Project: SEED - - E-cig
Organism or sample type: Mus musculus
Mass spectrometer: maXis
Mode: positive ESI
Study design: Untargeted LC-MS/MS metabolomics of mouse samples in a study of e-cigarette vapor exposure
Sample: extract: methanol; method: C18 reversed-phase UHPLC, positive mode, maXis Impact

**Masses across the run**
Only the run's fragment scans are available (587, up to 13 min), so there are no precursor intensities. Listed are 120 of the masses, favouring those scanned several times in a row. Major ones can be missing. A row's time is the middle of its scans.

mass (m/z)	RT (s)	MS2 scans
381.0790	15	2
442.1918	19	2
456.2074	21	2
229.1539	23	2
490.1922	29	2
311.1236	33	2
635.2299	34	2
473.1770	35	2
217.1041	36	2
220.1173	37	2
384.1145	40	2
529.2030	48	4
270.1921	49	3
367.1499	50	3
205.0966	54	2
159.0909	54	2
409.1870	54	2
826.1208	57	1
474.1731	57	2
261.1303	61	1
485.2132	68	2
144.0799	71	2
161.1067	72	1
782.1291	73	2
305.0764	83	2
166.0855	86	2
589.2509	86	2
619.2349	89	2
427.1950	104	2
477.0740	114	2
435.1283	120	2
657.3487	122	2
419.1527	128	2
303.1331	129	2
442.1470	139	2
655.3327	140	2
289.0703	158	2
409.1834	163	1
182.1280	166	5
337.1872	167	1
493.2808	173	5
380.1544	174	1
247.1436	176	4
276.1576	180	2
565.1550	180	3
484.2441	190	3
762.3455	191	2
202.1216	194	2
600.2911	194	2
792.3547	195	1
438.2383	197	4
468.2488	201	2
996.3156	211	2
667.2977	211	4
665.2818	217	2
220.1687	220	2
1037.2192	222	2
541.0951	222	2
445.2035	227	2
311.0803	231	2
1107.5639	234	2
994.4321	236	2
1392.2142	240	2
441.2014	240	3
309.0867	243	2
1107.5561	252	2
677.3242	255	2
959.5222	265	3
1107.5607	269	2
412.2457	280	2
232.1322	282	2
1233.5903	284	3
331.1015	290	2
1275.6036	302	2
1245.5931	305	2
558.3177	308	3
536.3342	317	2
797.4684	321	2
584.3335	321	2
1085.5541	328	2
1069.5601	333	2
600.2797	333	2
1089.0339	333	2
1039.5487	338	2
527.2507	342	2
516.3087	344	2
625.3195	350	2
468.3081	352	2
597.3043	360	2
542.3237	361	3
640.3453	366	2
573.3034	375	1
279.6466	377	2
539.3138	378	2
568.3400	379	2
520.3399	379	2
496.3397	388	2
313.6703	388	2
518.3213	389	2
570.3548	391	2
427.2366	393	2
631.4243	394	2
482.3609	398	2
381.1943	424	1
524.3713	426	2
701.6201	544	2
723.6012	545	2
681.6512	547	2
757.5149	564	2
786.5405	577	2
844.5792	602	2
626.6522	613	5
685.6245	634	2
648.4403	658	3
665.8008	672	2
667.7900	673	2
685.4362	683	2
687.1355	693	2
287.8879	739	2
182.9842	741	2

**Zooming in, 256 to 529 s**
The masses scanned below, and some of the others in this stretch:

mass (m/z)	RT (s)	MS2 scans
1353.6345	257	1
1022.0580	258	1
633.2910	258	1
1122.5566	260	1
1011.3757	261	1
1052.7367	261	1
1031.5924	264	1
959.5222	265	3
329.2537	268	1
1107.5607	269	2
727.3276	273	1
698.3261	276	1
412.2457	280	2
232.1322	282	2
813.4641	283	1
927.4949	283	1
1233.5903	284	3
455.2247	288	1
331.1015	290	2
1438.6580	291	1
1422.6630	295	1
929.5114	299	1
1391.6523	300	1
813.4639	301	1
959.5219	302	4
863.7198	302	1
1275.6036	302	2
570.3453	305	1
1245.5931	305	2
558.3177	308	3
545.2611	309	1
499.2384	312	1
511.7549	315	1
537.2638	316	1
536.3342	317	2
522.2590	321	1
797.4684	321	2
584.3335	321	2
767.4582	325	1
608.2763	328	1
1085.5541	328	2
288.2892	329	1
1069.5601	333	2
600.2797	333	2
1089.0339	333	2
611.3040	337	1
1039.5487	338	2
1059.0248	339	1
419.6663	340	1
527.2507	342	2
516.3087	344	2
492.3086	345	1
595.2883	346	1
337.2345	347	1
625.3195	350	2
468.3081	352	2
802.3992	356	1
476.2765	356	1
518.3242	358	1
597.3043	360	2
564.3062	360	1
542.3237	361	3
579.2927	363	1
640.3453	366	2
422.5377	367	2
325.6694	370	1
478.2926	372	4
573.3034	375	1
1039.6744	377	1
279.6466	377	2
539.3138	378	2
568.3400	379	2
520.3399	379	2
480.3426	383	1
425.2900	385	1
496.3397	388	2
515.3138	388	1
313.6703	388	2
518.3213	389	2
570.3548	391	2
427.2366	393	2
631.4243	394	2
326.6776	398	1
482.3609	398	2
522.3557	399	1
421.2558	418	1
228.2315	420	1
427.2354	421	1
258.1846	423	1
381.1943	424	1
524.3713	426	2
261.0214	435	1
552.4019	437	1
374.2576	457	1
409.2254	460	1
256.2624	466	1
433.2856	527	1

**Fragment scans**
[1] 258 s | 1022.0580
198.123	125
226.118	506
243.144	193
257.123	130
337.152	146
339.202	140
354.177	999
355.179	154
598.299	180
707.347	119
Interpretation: No confident formula. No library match.

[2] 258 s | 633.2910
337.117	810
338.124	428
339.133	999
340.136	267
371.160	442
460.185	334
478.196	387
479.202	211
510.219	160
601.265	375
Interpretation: Tentatively C=CC1=C(C)C(Cc2[nH]c(C3c4[nH]c(CC5NC(=O)C(C)=C5CCO)c(C)c4C(=O)C3C(=O)OC)c(CCC(=O)O)c2C)NC1=O (C34H40N4O8, [M+H]+). Confidence 0.66.
Peak formulas, by exact mass:
- m/z 337.117 C19H17N2O4+
- m/z 338.124 C19H18N2O4+•
- m/z 339.133 C19H19N2O4+
- m/z 479.202 C28H31O7+
- m/z 510.219 C27H32N3O7+
- m/z 601.265 C33H37N4O7+
Chance of each structure for C34H40N4O8 [M+H]+:
- C=CC1=C(C)C(Cc2[nH]c(C3c4[nH]c(CC5NC(=O)C(C)=C5CCO)c(C)c4C(=O)C3C(=O)OC)c(CCC(=O)O)c2C)NC1=O 0.66
- not listed 0.34

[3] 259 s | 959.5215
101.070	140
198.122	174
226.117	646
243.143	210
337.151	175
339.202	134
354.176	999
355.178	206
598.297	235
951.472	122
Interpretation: Composition C48H79O19+; not identified further. This scan alone may not settle the call. Much of the strong signal is not assigned to this ion.

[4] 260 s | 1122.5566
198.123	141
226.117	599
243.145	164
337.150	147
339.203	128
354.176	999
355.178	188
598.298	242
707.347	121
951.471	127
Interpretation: No confident formula. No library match.

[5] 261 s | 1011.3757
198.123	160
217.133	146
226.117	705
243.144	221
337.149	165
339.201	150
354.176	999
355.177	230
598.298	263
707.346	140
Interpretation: No confident formula. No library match.

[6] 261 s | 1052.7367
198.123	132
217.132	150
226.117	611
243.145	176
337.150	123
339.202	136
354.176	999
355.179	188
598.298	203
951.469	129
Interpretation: No confident formula. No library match.

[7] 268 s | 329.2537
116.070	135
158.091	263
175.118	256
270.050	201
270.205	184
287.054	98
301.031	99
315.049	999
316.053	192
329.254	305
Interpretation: C16H33N4O3+; most likely C16H32N4O3 as [M+H]+. No structure assigned. Much of the strong signal is not assigned to this ion.

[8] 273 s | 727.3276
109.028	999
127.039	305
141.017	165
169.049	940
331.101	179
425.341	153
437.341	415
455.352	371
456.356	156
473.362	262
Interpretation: Small ions: 127.039 C6H7O3+. No confident formula. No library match.

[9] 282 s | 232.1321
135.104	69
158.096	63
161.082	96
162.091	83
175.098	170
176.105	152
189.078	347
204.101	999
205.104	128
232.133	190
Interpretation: C14H18NO2+; most likely C14H17NO2 as [M+H]+. No structure assigned. Confidence 0.71.
Peak formulas, by exact mass:
- m/z 158.096 C11H12N+
- m/z 162.091 C10H12NO+
- m/z 175.098 C11H13NO+•
- m/z 176.105 C11H14NO+
- m/z 189.078 C11H11NO2+•
- m/z 204.101 C12H14NO2+
- m/z 232.133 precursor
Chance of each structure for C14H17NO2 [M+H]+:
- 6-ethoxy-2,2,4-trimethylquinolin-8-one, CCOC1=CC(=O)C2=NC(C)(C)C=C(C)C2=C1 0.17
- not listed 0.83

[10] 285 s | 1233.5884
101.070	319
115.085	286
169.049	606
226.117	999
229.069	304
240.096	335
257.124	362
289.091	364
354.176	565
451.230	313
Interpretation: Small ions: 115.085 C5H11N2O+, 101.070 C4H9N2O+. No confident formula. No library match.

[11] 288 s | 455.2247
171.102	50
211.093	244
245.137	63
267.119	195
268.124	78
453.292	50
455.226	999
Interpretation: Tentative composition C21H36NaO9+.
Peak formulas, by exact mass:
- m/z 211.093 C9H16NaO4+
- m/z 245.137 C12H21O5+
- m/z 267.119 C12H20NaO5+
- m/z 455.226 precursor

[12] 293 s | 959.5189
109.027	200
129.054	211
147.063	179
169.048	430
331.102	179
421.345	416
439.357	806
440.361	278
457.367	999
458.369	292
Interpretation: C48H79O19+; most likely C48H78O19 as [M+H]+. No structure assigned. Confidence 0.91.
Peak formulas, by exact mass:
- m/z 109.027 C6H5O2+
- m/z 129.054 C6H9O3+
- m/z 147.063 C6H11O4+
- m/z 169.048 C8H9O4+
- m/z 331.102 C14H19O9+
- m/z 421.345 C30H45O+
- m/z 439.357 C30H47O2+
- m/z 457.367 C30H49O3+
Chance of each structure for C48H78O19 [M+H]+:
- CC1OC(OC2C(OC3C(OC4CCC5(C)C(CCC6(C)C5CC=C5C7CC(C)(CO)CC(O)C7(C)CCC56C)C4(C)CO)OC(C(=O)O)C(O)C3O)OC(CO)C(O)C2O)C(O)C(O)C1O 0.15
- soyasaponin A3, CC1OC(OC2C(OC3C(OC4CCC5(C)C(CCC6(C)C5CC=C5C7CC(C)(C)C(O)C(O)C7(C)CCC56C)C4(C)CO)OC(C(=O)O)C(O)C3O)OC(CO)C(O)C2O)C(O)C(O)C1O 0.08
- not listed 0.77

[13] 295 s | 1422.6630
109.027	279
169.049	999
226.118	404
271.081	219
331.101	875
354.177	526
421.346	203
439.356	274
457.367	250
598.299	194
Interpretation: No confident formula. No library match.

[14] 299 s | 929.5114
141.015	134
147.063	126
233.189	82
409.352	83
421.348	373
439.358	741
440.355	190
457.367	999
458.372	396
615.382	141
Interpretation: C47H77O18+; most likely C47H76O18 as [M+H]+. No structure assigned. Confidence 0.95.
Peak formulas, by exact mass:
- m/z 233.189 C16H25O+
- m/z 421.348 C23H49O6+
- m/z 457.367 C30H49O3+
- m/z 615.382 C36H55O8+
Chance of each structure for C47H76O18 [M+H]+:
- CC1OC(OC2C(OC3C(OC4CCC5(C)C(CCC6(C)C5CC=C5C7CC(C)(CO)CC(O)C7(C)CCC56C)C4(C)CO)OC(C(=O)O)C(O)C3O)OCC(O)C2O)C(O)C(O)C1O 0.28
- CC1OC(OC2C(OC3C(OC4CCC5(C)C(CCC6(C)C5CC=C5C7CC(C)(C)C(O)C(O)C7(C)CCC56C)C4(C)CO)OC(C(=O)O)C(O)C3O)OCC(O)C2O)C(O)C(O)C1O 0.03
- not listed 0.69

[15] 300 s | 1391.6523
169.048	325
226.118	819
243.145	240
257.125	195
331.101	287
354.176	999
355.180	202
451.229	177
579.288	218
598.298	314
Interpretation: No confident formula. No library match.

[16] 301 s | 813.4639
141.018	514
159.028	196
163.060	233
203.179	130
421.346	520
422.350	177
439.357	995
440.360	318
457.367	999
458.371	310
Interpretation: [M+H]+ of C42H68O15; a weak lead is Kudzusaponin SA1, CC1(C)CC2C3=CCC4C5(C)CCC(OC6OC(C(=O)O)C(O)C(O)C6OC6OC(CO)C(O)C(O)C6O)C(C)(CO)C5CCC4(C)C3(C)CCC2(C)C(O)C1O or something close to it. Confidence 0.52.
Peak formulas, by exact mass:
- m/z 141.018 C6H5O4+
- m/z 159.028 C6H7O5+
- m/z 163.060 C6H11O5+
- m/z 203.179 C15H23+
- m/z 421.346 C30H45O+
- m/z 439.357 C30H47O2+
- m/z 457.367 C30H49O3+
Chance of each structure for C42H68O15 [M+H]+:
- Kudzusaponin SA1, CC1(C)CC2C3=CCC4C5(C)CCC(OC6OC(C(=O)O)C(O)C(O)C6OC6OC(CO)C(O)C(O)C6O)C(C)(CO)C5CCC4(C)C3(C)CCC2(C)C(O)C1O 0.35
- CC1(CO)CCC2(CO)C(O)CC3(C)C(=CCC4C5(C)CCC(OC6OC(C(=O)O)C(O)C(OC7OC(CO)C(O)C(O)C7O)C6O)C(C)(C)C5CCC43C)C2C1 0.04
- CC1(CO)CC(O)C2(C)CCC3(C)C(=CCC4C5(C)CCC(OC6OC(C(=O)O)C(O)C(O)C6OC6OC(CO)C(O)C(O)C6O)C(C)(CO)C5CCC43C)C2C1 0.04
- not listed 0.57

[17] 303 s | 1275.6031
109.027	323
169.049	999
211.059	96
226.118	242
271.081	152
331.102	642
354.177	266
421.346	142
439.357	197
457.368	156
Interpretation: [M+H]+ of C61H94O28; probably Soyasaponin Af, CC(=O)OCC1OC(OC2C(O)COC(OC3C(O)C(C)(C)CC4C5=CCC6C7(C)CCC(OC8OC(C(=O)O)C(O)C(O)C8OC8OC(CO)C(O)C(O)C8O)C(C)(CO)C7CCC6(C)C5(C)CCC43C)C2O)C(OC(C)=O)C(OC(C)=O)C1OC(C)=O or a near isomer. Confidence 0.75. Class: Organooxygen compounds.
Peak formulas, by exact mass:
- m/z 109.027 C6H5O2+
- m/z 169.049 C8H9O4+
- m/z 211.059 C10H11O5+
- m/z 226.118 C12H18O4+•
- m/z 271.081 C12H15O7+
- m/z 331.102 C14H19O9+
- m/z 421.346 C30H45O+
- m/z 439.357 C30H47O2+
- m/z 457.368 C30H49O3+

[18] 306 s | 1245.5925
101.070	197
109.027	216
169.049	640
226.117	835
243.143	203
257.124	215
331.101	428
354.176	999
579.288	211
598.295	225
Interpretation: C60H93O27+; most likely C60H92O27 as [M+H]+. No structure assigned. Confidence 0.74.
Peak formulas, by exact mass:
- m/z 109.027 C6H5O2+
- m/z 169.049 C8H9O4+
- m/z 226.117 C12H18O4+•
- m/z 331.101 C14H19O9+
Chance of each structure for C60H92O27 [M+H]+:
- Soyasaponin Ah, CC(=O)OCC1OC(OC2C(O)COC(OC3C(O)C(C)(C)CC4C5=CCC6C7(C)CCC(OC8OC(C(=O)O)C(O)C(O)C8OC8OCC(O)C(O)C8O)C(C)(CO)C7CCC6(C)C5(C)CCC43C)C2O)C(OC(C)=O)C(OC(C)=O)C1OC(C)=O 0.13
- not listed 0.87

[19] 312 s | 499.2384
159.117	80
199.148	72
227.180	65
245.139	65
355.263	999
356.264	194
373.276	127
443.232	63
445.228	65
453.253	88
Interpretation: Small ions: 159.117 C12H15+. No confident formula. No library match.

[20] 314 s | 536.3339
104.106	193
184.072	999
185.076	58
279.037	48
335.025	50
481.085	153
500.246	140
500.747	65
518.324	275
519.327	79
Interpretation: Probably PC 18:1, C26H50NO8P, as [M+H]+. Confidence 0.81.
Peak formulas, by exact mass:
- m/z 104.106 C5H14NO+
- m/z 184.072 C5H15NO4P+
- m/z 518.324 C26H49NO7P+

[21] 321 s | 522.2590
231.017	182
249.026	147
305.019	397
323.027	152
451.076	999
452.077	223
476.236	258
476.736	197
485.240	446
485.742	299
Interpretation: No confident formula. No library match.

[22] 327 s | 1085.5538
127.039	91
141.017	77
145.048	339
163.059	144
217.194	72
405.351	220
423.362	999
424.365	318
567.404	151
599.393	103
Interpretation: [M+H]+ of C54H84O22; probably CC1=C(O)C(=O)CC(OC2CC(C)(C)CC3C4=CCC5C6(C)CCC(OC7OC(C(=O)O)C(O)C(O)C7OC7OC(CO)C(O)C(O)C7OC7OC(CO)C(O)C(O)C7O)C(C)(CO)C6CCC5(C)C4(C)CCC23C)O1 or a near isomer. Confidence 0.70.
Peak formulas, by exact mass:
- m/z 127.039 C6H7O3+
- m/z 141.017 C6H5O4+
- m/z 145.048 C6H9O4+
- m/z 163.059 C6H11O5+
- m/z 217.194 C16H25+
- m/z 405.351 C30H45+
- m/z 423.362 C30H47O+

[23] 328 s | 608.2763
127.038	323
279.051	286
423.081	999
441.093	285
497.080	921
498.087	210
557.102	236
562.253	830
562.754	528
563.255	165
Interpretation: No confident formula. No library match.

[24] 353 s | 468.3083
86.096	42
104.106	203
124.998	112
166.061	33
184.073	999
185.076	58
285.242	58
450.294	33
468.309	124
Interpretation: lysophosphatidylcholine; LPC 14:0; C22H46NO7P; [M+H]+.
Peak formulas, by exact mass:
- m/z 86.096 C5H12N+
- m/z 104.106 C5H14NO+
- m/z 124.998 C2H6O4P+
- m/z 184.073 C5H15NO4P+
- m/z 285.242 C17H33O3+
- m/z 468.309 precursor

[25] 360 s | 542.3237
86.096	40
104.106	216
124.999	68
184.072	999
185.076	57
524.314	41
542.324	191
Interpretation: Lipid: LPC 20:5 (C28H48NO7P, [M+H]+). Double-bond position and branching are not determined.
Peak formulas, by exact mass:
- m/z 86.096 C5H12N+
- m/z 104.106 C5H14NO+
- m/z 124.999 C2H6O4P+
- m/z 184.072 C5H15NO4P+
- m/z 524.314 C28H47NO6P+
- m/z 542.324 precursor

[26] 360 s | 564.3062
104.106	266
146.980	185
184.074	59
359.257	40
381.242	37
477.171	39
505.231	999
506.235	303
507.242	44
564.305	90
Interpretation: Comes out with scan 25, and the two masses fit one molecule, C28H48NO7P, as [M+H]+ there and [M+Na]+ here. Probably LPC 20:5, C28H48NO7P, as [M+Na]+. Confidence 0.73.
Peak formulas, by exact mass:
- m/z 104.106 C5H14NO+
- m/z 146.980 C2H5NaO4P+
- m/z 359.257 C23H35O3+
- m/z 505.231 C25H39NaO7P+
- m/z 507.242 C25H41NaO7P+

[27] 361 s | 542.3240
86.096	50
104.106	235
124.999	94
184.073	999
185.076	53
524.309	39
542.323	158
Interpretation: [M+H]+ of LPC 20:5, C28H48NO7P (rule-based lipid annotation).
Peak formulas, by exact mass:
- m/z 86.096 C5H12N+
- m/z 104.106 C5H14NO+
- m/z 124.999 C2H6O4P+
- m/z 184.073 C5H15NO4P+
- m/z 542.323 precursor

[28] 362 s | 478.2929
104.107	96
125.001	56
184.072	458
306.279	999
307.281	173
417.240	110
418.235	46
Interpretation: Fragments are those of a lysophosphatidylcholine. Mass fits LPC 15:2, C23H44NO7P, as [M+H]+. The chain is known only by its carbons and double bonds.
Peak formulas, by exact mass:
- m/z 104.107 C5H14NO+
- m/z 184.072 C5H15NO4P+
- m/z 306.279 C20H36NO+
- m/z 417.240 C21H38O6P+
- m/z 418.235 C20H37NO6P+

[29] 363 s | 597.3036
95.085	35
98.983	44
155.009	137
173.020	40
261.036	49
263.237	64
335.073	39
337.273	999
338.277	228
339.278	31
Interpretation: Tentatively the lipid LPI 18:2 (C27H49O12P, [M+H]+). Confidence 0.67.
Peak formulas, by exact mass:
- m/z 98.983 H4O4P+
- m/z 155.009 C3H8O5P+
- m/z 261.036 C6H14O9P+
- m/z 263.237 C18H31O+
- m/z 337.273 C21H37O3+

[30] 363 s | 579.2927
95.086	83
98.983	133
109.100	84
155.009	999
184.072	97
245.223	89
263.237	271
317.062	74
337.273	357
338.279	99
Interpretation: Elutes with scan 29, and together they fit one molecule, C27H49O12P, as [M+H]+ there and [M+H-H2O]+ here. So this ion is probably C27H48O11P+.
Peak formulas, by exact mass:
- m/z 95.086 C7H11+
- m/z 98.983 H4O4P+
- m/z 109.100 C8H13+
- m/z 155.009 C3H8O5P+
- m/z 263.237 C18H31O+
- m/z 337.273 C21H37O3+

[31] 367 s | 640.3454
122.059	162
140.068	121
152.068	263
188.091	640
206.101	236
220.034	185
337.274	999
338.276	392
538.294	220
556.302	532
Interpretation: C29H55NO12P+; most likely C29H54NO12P as [M+H]+. No structure assigned. Confidence 0.98.
Peak formulas, by exact mass:
- m/z 122.059 C7H8NO+
- m/z 188.091 C8H14NO4+
- m/z 206.101 C8H16NO5+
- m/z 220.034 C7H11NO5P+
- m/z 337.274 C21H37O3+
- m/z 538.294 C21H49NO12P+
- m/z 556.302 C28H47NO8P+
Chance of each structure for C29H54NO12P [M+H]+:
- CCCCCC=CCC=CCCCCCCCC(=O)OCC(O)COP(=O)(O)OCCNCC1(O)OCC(O)C(O)C1O 0.44
- CCCCCC=CCC=CCCCCCCCC(=O)OC(CO)COP(=O)(O)OCCNCC1(O)OCC(O)C(O)C1O 0.27
- Hexosyl LPE 18:2, CCCCCC=CCC=CCCCCCCCC(=O)OC(CO)COP(=O)(O)OCCNC1OC(CO)C(O)C(O)C1O 0.06
- not listed 0.23

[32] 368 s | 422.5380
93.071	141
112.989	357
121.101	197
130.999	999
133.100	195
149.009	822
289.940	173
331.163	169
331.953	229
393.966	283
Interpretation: Small ions: 133.100 C10H13+, 121.101 C9H13+. No confident formula. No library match.

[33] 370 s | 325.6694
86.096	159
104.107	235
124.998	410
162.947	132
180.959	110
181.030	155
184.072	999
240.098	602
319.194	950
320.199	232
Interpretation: Small ions: 104.107 C5H14NO+, 86.096 C5H12N+. No confident formula. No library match.

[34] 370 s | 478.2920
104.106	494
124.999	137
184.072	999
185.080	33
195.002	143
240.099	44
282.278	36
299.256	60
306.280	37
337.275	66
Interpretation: Composition C23H45NO7P+; not identified further. Confidence 1.00.
Peak formulas, by exact mass:
- m/z 104.106 C5H14NO+
- m/z 124.999 C2H6O4P+
- m/z 184.072 C5H15NO4P+
- m/z 240.099 C8H19NO5P+
- m/z 299.256 C18H35O3+

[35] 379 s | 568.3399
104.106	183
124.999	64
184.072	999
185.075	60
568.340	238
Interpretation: Level 3: LPC 22:6 | C30H50NO7P | [M+H]+. The chain is known only by its carbons and double bonds.
Peak formulas, by exact mass:
- m/z 104.106 C5H14NO+
- m/z 124.999 C2H6O4P+
- m/z 184.072 C5H15NO4P+
- m/z 568.340 precursor

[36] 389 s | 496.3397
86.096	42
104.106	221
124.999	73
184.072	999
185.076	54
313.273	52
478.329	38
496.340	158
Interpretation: Fragments are those of a lysophosphatidylcholine. Mass fits LPC 16:0, C24H50NO7P, as [M+H]+. The spectrum gives chain length, not branching or attachment site.
Peak formulas, by exact mass:
- m/z 86.096 C5H12N+
- m/z 104.106 C5H14NO+
- m/z 124.999 C2H6O4P+
- m/z 184.072 C5H15NO4P+
- m/z 313.273 C19H37O3+
- m/z 496.340 precursor

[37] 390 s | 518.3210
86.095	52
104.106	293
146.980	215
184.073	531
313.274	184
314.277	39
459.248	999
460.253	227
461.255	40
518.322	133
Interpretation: Comes out with scan 36, and the two masses fit one molecule, C24H50NO7P, as [M+H]+ there and [M+Na]+ here. Level 3: C24H50NO7P | [M+Na]+ | LPC 16:0 or isomer. The spectrum gives chain length, not branching or attachment site.
Peak formulas, by exact mass:
- m/z 86.095 C5H12N+
- m/z 104.106 C5H14NO+
- m/z 146.980 C2H5NaO4P+
- m/z 459.248 C21H41NaO7P+
- m/z 518.322 precursor

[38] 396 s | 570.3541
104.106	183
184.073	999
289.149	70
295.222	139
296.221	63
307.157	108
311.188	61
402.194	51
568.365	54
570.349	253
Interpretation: Fragments are those of a lysophosphatidylcholine. Mass fits LPC 22:5, C30H52NO7P, as [M+H]+. Double-bond position and branching are not determined.
Peak formulas, by exact mass:
- m/z 104.106 C5H14NO+
- m/z 184.073 C5H15NO4P+
- m/z 296.221 C17H30NO3+
- m/z 307.157 C20H21NO2+•
- m/z 570.349 precursor

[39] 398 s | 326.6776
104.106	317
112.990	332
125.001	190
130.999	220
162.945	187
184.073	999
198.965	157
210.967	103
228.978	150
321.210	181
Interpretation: Small ions: 104.106 C5H14NO+. No confident formula. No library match.

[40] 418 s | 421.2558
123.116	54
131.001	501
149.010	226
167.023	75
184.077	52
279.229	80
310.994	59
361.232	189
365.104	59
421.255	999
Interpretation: Neutral losses: C2H4O2 to 361.232. Small ions: 123.116 C9H15+. No confident formula. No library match.

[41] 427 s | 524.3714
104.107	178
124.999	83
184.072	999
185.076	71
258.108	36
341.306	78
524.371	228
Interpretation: lysophosphatidylcholine; LPC 18:0; C26H54NO7P; [M+H]+. The spectrum gives chain length, not branching or attachment site.
Peak formulas, by exact mass:
- m/z 104.107 C5H14NO+
- m/z 124.999 C2H6O4P+
- m/z 184.072 C5H15NO4P+
- m/z 524.371 precursor

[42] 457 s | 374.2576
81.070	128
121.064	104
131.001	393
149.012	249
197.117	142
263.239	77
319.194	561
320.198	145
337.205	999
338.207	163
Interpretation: Small ions: 81.070 C6H9+. No confident formula. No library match.

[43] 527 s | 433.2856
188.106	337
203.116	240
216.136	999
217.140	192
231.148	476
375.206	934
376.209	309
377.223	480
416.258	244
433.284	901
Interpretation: [M+H]+ of C28H36N2O2, probably CCOc1ccc2c(c1)C(C)=CC(C)(C)N2c1cc(OCC)cc2c1NC(C)(C)C=C2C. Confidence 0.72. Class: Quinolines and derivatives.
Peak formulas, by exact mass:
- m/z 188.106 C12H14NO+
- m/z 203.116 C12H15N2O+
- m/z 216.136 C14H18NO+
- m/z 231.148 C14H19N2O+
- m/z 375.206 C24H27N2O2+
- m/z 416.258 C28H34NO2+
- m/z 433.284 precursor
Chance of each structure for C28H36N2O2 [M+H]+:
- CCOc1ccc2c(c1)C(C)=CC(C)(C)N2c1cc(OCC)cc2c1NC(C)(C)C=C2C 0.72
- not listed 0.28

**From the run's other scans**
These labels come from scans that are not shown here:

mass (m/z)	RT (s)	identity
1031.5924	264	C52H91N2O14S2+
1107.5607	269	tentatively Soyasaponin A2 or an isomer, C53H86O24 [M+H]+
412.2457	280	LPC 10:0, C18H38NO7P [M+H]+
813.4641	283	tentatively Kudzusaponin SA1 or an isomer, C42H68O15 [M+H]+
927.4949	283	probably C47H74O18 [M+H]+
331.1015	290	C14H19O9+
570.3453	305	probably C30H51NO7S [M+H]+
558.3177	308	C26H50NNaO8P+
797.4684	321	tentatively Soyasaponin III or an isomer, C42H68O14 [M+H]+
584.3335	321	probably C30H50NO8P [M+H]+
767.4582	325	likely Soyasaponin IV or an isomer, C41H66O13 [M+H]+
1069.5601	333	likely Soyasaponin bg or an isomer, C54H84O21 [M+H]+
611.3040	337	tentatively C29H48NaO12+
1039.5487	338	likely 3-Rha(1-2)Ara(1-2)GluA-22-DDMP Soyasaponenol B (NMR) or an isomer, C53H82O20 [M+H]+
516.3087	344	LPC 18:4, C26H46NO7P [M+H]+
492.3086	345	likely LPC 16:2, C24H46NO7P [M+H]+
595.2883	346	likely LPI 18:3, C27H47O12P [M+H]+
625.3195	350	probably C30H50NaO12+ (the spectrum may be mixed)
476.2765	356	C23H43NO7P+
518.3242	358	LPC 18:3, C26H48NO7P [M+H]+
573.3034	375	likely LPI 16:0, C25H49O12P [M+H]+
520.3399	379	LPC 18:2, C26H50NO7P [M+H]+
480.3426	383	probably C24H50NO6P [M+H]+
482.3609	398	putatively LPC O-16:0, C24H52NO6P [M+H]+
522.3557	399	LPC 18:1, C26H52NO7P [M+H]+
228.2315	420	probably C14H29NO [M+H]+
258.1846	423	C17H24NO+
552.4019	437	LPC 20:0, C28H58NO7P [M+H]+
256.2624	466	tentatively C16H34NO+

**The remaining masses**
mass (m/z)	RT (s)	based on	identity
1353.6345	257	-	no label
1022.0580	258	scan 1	no label
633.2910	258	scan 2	tentatively C=CC1=C(C)C(Cc2[nH]c(C3c4[nH]c(CC5NC(=O)C(C)=C5CCO)c(C)c4C(=O)C3C(=O)OC)c(CCC(=O)O)c2C)NC1=O, C34H40N4O8 [M+H]+
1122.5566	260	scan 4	no label
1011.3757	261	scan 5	no label
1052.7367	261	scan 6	no label
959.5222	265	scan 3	probably C48H79O19+ (the spectrum may be mixed)
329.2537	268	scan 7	probably C16H32N4O3 [M+H]+ (the spectrum may be mixed)
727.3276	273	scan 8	no label
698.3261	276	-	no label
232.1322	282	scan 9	probably C14H17NO2 [M+H]+
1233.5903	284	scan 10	no label
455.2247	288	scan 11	tentatively C21H36NaO9+
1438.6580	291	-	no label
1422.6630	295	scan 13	no label
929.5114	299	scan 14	probably C47H76O18 [M+H]+
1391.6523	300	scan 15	no label
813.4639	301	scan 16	tentatively Kudzusaponin SA1 or an isomer, C42H68O15 [M+H]+
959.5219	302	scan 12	probably C48H78O19 [M+H]+
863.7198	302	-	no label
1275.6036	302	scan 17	likely Soyasaponin Af or an isomer, C61H94O28 [M+H]+
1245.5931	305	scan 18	probably C60H92O27 [M+H]+
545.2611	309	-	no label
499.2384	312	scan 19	no label
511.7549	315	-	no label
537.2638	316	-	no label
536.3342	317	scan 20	likely PC 18:1, C26H50NO8P [M+H]+
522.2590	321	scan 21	no label
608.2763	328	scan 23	no label
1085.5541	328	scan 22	likely CC1=C(O)C(=O)CC(OC2CC(C)(C)CC3C4=CCC5C6(C)CCC(OC7OC(C(=O)O)C(O)C(O)C7OC7OC(CO)C(O)C(O)C7OC7OC(CO)C(O)C(O)C7O)C(C)(CO)C6CCC5(C)C4(C)CCC23C)O1 or an isomer, C54H84O22 [M+H]+
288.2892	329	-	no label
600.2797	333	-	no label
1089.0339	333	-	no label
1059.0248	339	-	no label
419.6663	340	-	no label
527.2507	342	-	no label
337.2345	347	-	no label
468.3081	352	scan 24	LPC 14:0, C22H46NO7P [M+H]+
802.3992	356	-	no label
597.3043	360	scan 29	tentatively LPI 18:2, C27H49O12P [M+H]+
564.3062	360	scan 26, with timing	probably [M+Na]+ of the molecule that gives 542.3237 (LPC 20:5)
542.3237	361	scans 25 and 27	LPC 20:5, C28H48NO7P [M+H]+
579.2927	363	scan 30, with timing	probably [M+H-H2O]+ of the molecule that gives 597.3043 (tentatively LPI 18:2)
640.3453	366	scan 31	probably C29H54NO12P [M+H]+
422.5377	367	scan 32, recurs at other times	no label (perhaps background, or a peak's tail)
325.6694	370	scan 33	no label
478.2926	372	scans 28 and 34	LPC 15:2, C23H44NO7P [M+H]+
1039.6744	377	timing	probably [2M+H]+ of the molecule that gives 520.3399 (LPC 18:2)
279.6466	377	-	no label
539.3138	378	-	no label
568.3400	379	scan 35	LPC 22:6, C30H50NO7P [M+H]+
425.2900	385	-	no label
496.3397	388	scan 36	LPC 16:0, C24H50NO7P [M+H]+
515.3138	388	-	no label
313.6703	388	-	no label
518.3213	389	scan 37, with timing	probably [M+Na]+ of the molecule that gives 496.3397 (LPC 16:0)
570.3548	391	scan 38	LPC 22:5, C30H52NO7P [M+H]+
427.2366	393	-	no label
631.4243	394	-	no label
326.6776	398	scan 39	no label
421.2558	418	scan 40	no label
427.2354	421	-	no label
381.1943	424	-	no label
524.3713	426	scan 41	LPC 18:0, C26H54NO7P [M+H]+
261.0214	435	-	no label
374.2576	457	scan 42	no label
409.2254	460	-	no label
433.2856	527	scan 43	likely CCOc1ccc2c(c1)C(C)=CC(C)(C)N2c1cc(OCC)cc2c1NC(C)(C)C=C2C, C28H36N2O2 [M+H]+, usually a lab contaminant

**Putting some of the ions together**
- At 360 s, 2 masses probably come from one molecule, tentatively LPI 18:2 (C27H49O12P): 597.3043 [M+H]+ and 579.2927 [M+H-H2O]+.
- At 361 s, 2 masses probably come from one molecule, LPC 20:5 (C28H48NO7P): 542.3237 [M+H]+ and 564.3062 [M+Na]+.
- At 379 s, 2 masses probably come from one molecule, LPC 18:2 (C26H50NO7P): 520.3399 [M+H]+ and 1039.6744 [2M+H]+.
- At 388 s, 2 masses probably come from one molecule, LPC 16:0 (C24H50NO7P): 496.3397 [M+H]+ and 518.3213 [M+Na]+.